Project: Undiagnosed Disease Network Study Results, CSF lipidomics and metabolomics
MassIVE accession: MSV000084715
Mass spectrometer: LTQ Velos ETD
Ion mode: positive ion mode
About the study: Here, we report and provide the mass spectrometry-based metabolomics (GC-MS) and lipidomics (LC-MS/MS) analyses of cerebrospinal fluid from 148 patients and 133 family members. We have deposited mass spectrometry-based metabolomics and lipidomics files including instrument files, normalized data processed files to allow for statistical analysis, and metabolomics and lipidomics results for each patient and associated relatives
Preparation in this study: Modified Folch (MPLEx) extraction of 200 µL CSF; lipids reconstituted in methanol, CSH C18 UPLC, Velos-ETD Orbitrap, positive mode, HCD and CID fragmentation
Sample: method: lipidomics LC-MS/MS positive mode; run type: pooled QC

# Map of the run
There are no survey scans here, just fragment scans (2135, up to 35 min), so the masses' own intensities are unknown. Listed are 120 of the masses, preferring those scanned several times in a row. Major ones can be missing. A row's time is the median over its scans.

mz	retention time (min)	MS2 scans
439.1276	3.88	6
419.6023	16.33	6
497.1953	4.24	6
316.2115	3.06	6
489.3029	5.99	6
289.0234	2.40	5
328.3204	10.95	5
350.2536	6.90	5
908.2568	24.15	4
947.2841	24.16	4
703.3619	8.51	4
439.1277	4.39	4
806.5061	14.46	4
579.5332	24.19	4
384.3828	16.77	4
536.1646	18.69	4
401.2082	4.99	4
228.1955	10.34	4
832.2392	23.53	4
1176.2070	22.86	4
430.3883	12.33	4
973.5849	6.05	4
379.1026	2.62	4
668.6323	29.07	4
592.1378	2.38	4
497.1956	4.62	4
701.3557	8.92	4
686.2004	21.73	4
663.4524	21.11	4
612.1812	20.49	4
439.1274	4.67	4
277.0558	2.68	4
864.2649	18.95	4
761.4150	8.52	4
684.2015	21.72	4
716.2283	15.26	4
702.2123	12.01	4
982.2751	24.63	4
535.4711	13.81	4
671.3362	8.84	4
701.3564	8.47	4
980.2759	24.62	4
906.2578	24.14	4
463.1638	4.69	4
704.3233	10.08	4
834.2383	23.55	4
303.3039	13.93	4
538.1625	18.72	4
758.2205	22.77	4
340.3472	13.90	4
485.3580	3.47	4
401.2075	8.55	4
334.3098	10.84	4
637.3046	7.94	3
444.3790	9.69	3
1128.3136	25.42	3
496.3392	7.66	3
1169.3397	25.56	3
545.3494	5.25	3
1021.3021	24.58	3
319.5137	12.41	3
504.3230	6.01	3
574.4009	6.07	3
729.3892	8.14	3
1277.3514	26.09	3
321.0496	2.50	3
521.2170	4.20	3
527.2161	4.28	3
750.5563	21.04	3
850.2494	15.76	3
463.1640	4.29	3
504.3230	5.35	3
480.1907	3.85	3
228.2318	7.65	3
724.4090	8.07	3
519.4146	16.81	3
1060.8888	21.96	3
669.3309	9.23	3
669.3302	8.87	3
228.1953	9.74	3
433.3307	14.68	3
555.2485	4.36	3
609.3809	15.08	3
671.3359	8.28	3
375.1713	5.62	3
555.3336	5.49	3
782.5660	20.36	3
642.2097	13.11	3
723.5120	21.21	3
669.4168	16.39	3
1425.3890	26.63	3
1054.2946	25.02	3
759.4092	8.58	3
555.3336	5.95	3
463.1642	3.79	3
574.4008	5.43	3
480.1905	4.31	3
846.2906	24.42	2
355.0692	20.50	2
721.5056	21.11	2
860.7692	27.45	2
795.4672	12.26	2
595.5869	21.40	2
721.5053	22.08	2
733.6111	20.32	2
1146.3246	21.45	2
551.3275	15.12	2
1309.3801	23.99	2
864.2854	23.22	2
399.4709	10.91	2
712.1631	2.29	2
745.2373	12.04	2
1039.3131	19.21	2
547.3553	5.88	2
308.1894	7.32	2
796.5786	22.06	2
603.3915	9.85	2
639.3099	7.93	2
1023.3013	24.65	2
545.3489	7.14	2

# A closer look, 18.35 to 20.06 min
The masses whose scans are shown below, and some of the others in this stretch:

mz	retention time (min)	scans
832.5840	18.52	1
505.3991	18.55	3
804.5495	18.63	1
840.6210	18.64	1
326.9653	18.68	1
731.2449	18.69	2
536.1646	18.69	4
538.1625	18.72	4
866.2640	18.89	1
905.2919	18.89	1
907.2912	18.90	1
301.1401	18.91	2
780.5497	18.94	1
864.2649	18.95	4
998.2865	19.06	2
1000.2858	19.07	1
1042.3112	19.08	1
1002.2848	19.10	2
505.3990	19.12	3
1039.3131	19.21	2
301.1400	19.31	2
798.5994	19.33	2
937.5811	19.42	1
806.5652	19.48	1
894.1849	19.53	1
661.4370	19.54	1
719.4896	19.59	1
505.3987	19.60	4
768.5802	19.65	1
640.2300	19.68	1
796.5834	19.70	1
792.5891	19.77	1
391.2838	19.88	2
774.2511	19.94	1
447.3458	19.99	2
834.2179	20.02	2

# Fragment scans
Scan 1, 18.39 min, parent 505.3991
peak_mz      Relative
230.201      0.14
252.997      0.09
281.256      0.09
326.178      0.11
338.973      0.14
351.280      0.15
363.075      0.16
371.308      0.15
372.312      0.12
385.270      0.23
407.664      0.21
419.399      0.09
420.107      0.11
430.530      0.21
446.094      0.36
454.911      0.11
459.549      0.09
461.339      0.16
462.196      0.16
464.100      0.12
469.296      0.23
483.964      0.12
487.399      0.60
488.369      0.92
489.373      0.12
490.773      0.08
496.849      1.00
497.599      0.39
Tentative composition C30H53N2O4+. This scan alone may not settle the call.

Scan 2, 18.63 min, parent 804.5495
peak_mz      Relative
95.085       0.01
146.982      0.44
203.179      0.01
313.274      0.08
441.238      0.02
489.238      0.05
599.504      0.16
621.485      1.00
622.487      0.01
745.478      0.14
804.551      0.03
Ion C44H80NNaO8P+, likely [M+Na]+ of C44H80NO8P; structure open.
Assigned peaks:
  804.551 C44H80NNaO8P+ (precursor)
  745.478 C41H71NaO8P+ (C3H9N lost)
  599.504 C39H67O4+
  489.238 C25H39NaO6P+
  313.274 C19H37O3+
  146.982 C2H5NaO4P+

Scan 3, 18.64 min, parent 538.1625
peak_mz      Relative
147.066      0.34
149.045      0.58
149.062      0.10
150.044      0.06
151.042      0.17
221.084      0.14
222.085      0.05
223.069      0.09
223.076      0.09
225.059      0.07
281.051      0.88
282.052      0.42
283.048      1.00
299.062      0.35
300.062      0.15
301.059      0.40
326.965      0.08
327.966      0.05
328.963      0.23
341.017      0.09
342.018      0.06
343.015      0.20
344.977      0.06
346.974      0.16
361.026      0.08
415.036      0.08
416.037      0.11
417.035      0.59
Fragments with one fitting formula: 149.045 C5H9O5+, 147.066 C6H11O4+. No formula scored well. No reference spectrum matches.

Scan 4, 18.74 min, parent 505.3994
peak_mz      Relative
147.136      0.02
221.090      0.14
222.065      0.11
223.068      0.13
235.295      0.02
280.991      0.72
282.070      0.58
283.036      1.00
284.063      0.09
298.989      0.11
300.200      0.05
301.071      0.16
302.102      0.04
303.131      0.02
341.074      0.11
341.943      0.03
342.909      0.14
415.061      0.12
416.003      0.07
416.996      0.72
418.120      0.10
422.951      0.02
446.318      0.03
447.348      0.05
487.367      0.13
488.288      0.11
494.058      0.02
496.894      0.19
Tentative composition C30H53N2O4+. This scan alone may not settle the call. Much of the strong signal is not assigned to this ion.

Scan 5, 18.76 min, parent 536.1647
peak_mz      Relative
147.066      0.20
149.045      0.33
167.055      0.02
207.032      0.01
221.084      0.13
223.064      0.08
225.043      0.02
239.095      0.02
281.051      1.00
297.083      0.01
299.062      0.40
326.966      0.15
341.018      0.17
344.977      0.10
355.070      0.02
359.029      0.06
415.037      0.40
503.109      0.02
Fragments with one fitting formula: 149.045 C5H9O5+, 147.066 C6H11O4+. No formula scored well. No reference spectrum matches.

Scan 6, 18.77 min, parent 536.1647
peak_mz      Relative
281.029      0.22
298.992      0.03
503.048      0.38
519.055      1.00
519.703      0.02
Likely siloxane background ion. This scan alone may not settle the call.

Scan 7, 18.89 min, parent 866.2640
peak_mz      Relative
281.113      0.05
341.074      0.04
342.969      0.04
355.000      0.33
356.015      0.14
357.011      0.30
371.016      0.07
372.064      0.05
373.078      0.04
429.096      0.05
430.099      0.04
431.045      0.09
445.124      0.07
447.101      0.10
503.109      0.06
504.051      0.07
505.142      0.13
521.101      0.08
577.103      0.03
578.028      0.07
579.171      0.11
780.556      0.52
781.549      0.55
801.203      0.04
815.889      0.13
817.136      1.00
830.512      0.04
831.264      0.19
Likely siloxane background ion. This scan alone may not settle the call.

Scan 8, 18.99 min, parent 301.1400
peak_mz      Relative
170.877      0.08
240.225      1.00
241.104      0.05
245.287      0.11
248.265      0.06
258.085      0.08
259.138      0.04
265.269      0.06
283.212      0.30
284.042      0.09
The ion is C16H22NaO4+. This ion alone may not settle the call.

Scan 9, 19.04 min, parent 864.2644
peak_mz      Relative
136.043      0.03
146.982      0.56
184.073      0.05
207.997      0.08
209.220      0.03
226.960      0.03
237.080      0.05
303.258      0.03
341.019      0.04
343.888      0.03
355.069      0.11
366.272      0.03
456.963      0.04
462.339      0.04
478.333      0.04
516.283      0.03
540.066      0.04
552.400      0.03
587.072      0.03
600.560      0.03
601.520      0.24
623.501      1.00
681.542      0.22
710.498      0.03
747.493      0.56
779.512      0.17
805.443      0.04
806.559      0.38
Likely siloxane background ion. This scan alone may not settle the call.

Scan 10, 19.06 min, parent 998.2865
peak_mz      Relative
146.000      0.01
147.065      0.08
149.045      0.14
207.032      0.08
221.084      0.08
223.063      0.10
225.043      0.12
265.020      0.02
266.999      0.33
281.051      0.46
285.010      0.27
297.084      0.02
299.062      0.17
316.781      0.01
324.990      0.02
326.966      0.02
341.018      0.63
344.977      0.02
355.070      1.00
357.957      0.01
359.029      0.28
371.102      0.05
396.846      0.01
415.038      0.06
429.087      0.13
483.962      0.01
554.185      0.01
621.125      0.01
Fragments with one fitting formula: 149.045 C5H9O5+, 147.065 C6H11O4+. No formula scored well. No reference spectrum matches.

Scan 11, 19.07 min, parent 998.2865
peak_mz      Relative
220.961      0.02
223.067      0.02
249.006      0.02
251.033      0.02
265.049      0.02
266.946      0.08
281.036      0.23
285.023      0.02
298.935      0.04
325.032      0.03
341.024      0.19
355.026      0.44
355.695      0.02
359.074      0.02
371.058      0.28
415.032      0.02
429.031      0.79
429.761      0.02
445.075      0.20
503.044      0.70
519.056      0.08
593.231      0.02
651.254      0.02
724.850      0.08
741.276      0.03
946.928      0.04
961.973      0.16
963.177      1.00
Likely siloxane background ion. This scan alone may not settle the call.

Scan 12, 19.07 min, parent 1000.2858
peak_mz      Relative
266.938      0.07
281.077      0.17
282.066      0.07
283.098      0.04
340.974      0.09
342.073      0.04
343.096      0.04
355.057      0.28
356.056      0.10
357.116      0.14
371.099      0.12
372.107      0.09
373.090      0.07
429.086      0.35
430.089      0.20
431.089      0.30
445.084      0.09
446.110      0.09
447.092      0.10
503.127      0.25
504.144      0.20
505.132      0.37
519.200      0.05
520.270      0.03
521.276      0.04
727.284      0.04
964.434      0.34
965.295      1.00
Likely siloxane background ion. This scan alone may not settle the call.

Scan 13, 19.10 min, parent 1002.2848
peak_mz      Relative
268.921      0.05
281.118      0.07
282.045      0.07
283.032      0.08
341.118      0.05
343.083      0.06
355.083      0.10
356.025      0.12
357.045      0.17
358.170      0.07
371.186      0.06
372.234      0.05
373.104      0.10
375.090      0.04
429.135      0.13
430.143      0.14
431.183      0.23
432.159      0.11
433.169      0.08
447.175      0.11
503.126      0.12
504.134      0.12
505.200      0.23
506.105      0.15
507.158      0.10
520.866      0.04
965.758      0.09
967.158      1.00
Likely siloxane background ion. This scan alone may not settle the call.

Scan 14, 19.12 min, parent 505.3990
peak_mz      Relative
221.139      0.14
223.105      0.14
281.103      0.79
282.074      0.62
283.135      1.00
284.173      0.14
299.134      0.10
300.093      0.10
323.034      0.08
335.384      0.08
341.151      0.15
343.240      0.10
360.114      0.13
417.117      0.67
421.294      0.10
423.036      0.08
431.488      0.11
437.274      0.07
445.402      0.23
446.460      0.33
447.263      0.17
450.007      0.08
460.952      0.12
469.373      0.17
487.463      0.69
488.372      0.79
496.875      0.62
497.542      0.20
Tentative composition C30H53N2O4+. Much of the strong signal is not assigned to this ion.

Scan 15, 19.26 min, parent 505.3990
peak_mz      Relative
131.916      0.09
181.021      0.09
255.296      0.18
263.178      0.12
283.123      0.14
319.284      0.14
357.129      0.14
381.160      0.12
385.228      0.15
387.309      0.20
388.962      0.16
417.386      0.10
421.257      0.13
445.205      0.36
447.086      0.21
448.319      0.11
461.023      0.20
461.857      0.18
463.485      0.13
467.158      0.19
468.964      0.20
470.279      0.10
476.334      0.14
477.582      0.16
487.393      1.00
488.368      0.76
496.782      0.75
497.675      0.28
Tentative composition C30H53N2O4+.

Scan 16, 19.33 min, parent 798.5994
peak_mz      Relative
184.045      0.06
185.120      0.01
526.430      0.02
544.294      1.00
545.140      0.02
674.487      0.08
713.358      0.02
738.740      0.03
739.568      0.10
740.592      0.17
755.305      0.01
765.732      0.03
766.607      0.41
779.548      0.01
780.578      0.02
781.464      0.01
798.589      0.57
The ion is C45H85NO8P+. This scan alone may not settle the call.

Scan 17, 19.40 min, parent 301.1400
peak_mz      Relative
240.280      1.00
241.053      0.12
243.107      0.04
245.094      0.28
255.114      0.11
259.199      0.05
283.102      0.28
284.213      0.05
The ion is C16H22NaO4+. This ion alone may not settle the call.

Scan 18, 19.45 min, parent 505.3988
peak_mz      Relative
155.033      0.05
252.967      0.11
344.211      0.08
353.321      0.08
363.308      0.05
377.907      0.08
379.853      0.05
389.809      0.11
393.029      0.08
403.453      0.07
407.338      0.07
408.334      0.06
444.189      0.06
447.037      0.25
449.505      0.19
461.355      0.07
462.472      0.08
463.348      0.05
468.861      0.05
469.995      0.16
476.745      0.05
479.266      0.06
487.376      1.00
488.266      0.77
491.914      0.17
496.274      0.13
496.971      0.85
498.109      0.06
Tentative composition C30H53N2O4+. This scan alone may not settle the call. Much of the strong signal is not assigned to this ion.

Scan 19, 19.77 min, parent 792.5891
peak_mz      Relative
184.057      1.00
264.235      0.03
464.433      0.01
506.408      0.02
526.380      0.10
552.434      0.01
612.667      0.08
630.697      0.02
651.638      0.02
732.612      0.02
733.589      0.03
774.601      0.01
Tentative composition C46H83NO7P+. This ion alone may not settle the call.

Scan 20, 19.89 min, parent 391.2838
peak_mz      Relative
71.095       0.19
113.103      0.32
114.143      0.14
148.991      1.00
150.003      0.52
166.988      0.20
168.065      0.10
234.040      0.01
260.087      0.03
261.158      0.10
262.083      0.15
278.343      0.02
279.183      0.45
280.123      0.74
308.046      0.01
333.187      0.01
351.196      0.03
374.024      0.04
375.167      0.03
Tentative composition C24H39O4+. This scan alone may not settle the call. Much of the strong signal is not assigned to this ion.

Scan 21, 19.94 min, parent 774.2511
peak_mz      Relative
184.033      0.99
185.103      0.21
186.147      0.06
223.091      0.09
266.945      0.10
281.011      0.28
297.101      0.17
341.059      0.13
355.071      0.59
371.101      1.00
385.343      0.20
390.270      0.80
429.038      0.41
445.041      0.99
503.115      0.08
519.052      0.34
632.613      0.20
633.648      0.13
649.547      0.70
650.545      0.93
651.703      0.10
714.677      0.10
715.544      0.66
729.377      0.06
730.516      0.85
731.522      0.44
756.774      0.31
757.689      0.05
Likely siloxane background ion. This scan alone may not settle the call.

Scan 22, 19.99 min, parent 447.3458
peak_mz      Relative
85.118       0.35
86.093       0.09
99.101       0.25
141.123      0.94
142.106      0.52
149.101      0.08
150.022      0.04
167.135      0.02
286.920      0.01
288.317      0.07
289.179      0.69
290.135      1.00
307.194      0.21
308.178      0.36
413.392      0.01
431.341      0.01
Tentative composition C28H47O4+. Much of the strong signal is not assigned to this ion.

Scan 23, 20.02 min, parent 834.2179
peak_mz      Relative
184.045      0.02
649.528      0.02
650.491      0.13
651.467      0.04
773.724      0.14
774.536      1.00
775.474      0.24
Likely siloxane background ion. This scan alone may not settle the call.

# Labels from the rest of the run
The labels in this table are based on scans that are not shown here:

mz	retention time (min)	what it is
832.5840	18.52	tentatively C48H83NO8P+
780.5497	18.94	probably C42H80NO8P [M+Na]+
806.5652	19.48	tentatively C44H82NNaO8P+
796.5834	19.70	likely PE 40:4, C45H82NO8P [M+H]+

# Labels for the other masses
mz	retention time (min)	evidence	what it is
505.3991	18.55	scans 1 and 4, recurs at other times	tentatively C30H53N2O4+ (perhaps background, or a peak's tail)
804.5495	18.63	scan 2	probably C44H80NO8P [M+Na]+
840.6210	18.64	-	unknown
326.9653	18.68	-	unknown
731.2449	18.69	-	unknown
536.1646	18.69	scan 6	probably a siloxane background ion
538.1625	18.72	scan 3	unknown
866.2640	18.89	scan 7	probably a siloxane background ion
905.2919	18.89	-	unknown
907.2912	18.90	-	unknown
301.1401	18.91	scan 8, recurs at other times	probably C16H22NaO4+ (perhaps background, or a peak's tail)
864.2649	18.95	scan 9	probably a siloxane background ion
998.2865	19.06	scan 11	probably a siloxane background ion
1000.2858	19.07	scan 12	probably a siloxane background ion
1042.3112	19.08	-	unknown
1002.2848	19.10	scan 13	probably a siloxane background ion
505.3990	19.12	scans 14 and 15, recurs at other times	tentatively C30H53N2O4+ (the spectrum may be mixed) (perhaps background, or a peak's tail)
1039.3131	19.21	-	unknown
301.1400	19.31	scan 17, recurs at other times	probably C16H22NaO4+ (perhaps background, or a peak's tail)
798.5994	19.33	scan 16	probably C45H85NO8P+
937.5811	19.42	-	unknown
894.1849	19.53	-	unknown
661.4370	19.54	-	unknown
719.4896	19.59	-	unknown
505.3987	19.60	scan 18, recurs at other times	tentatively C30H53N2O4+ (the spectrum may be mixed) (perhaps background, or a peak's tail)
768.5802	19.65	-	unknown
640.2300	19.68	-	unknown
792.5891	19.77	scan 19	tentatively C46H83NO7P+
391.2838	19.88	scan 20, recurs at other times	tentatively C24H39O4+ (the spectrum may be mixed) (perhaps background, or a peak's tail)
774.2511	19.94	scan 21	probably a siloxane background ion
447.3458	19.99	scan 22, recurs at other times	tentatively C28H47O4+ (the spectrum may be mixed) (perhaps background, or a peak's tail)
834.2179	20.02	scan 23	probably a siloxane background ion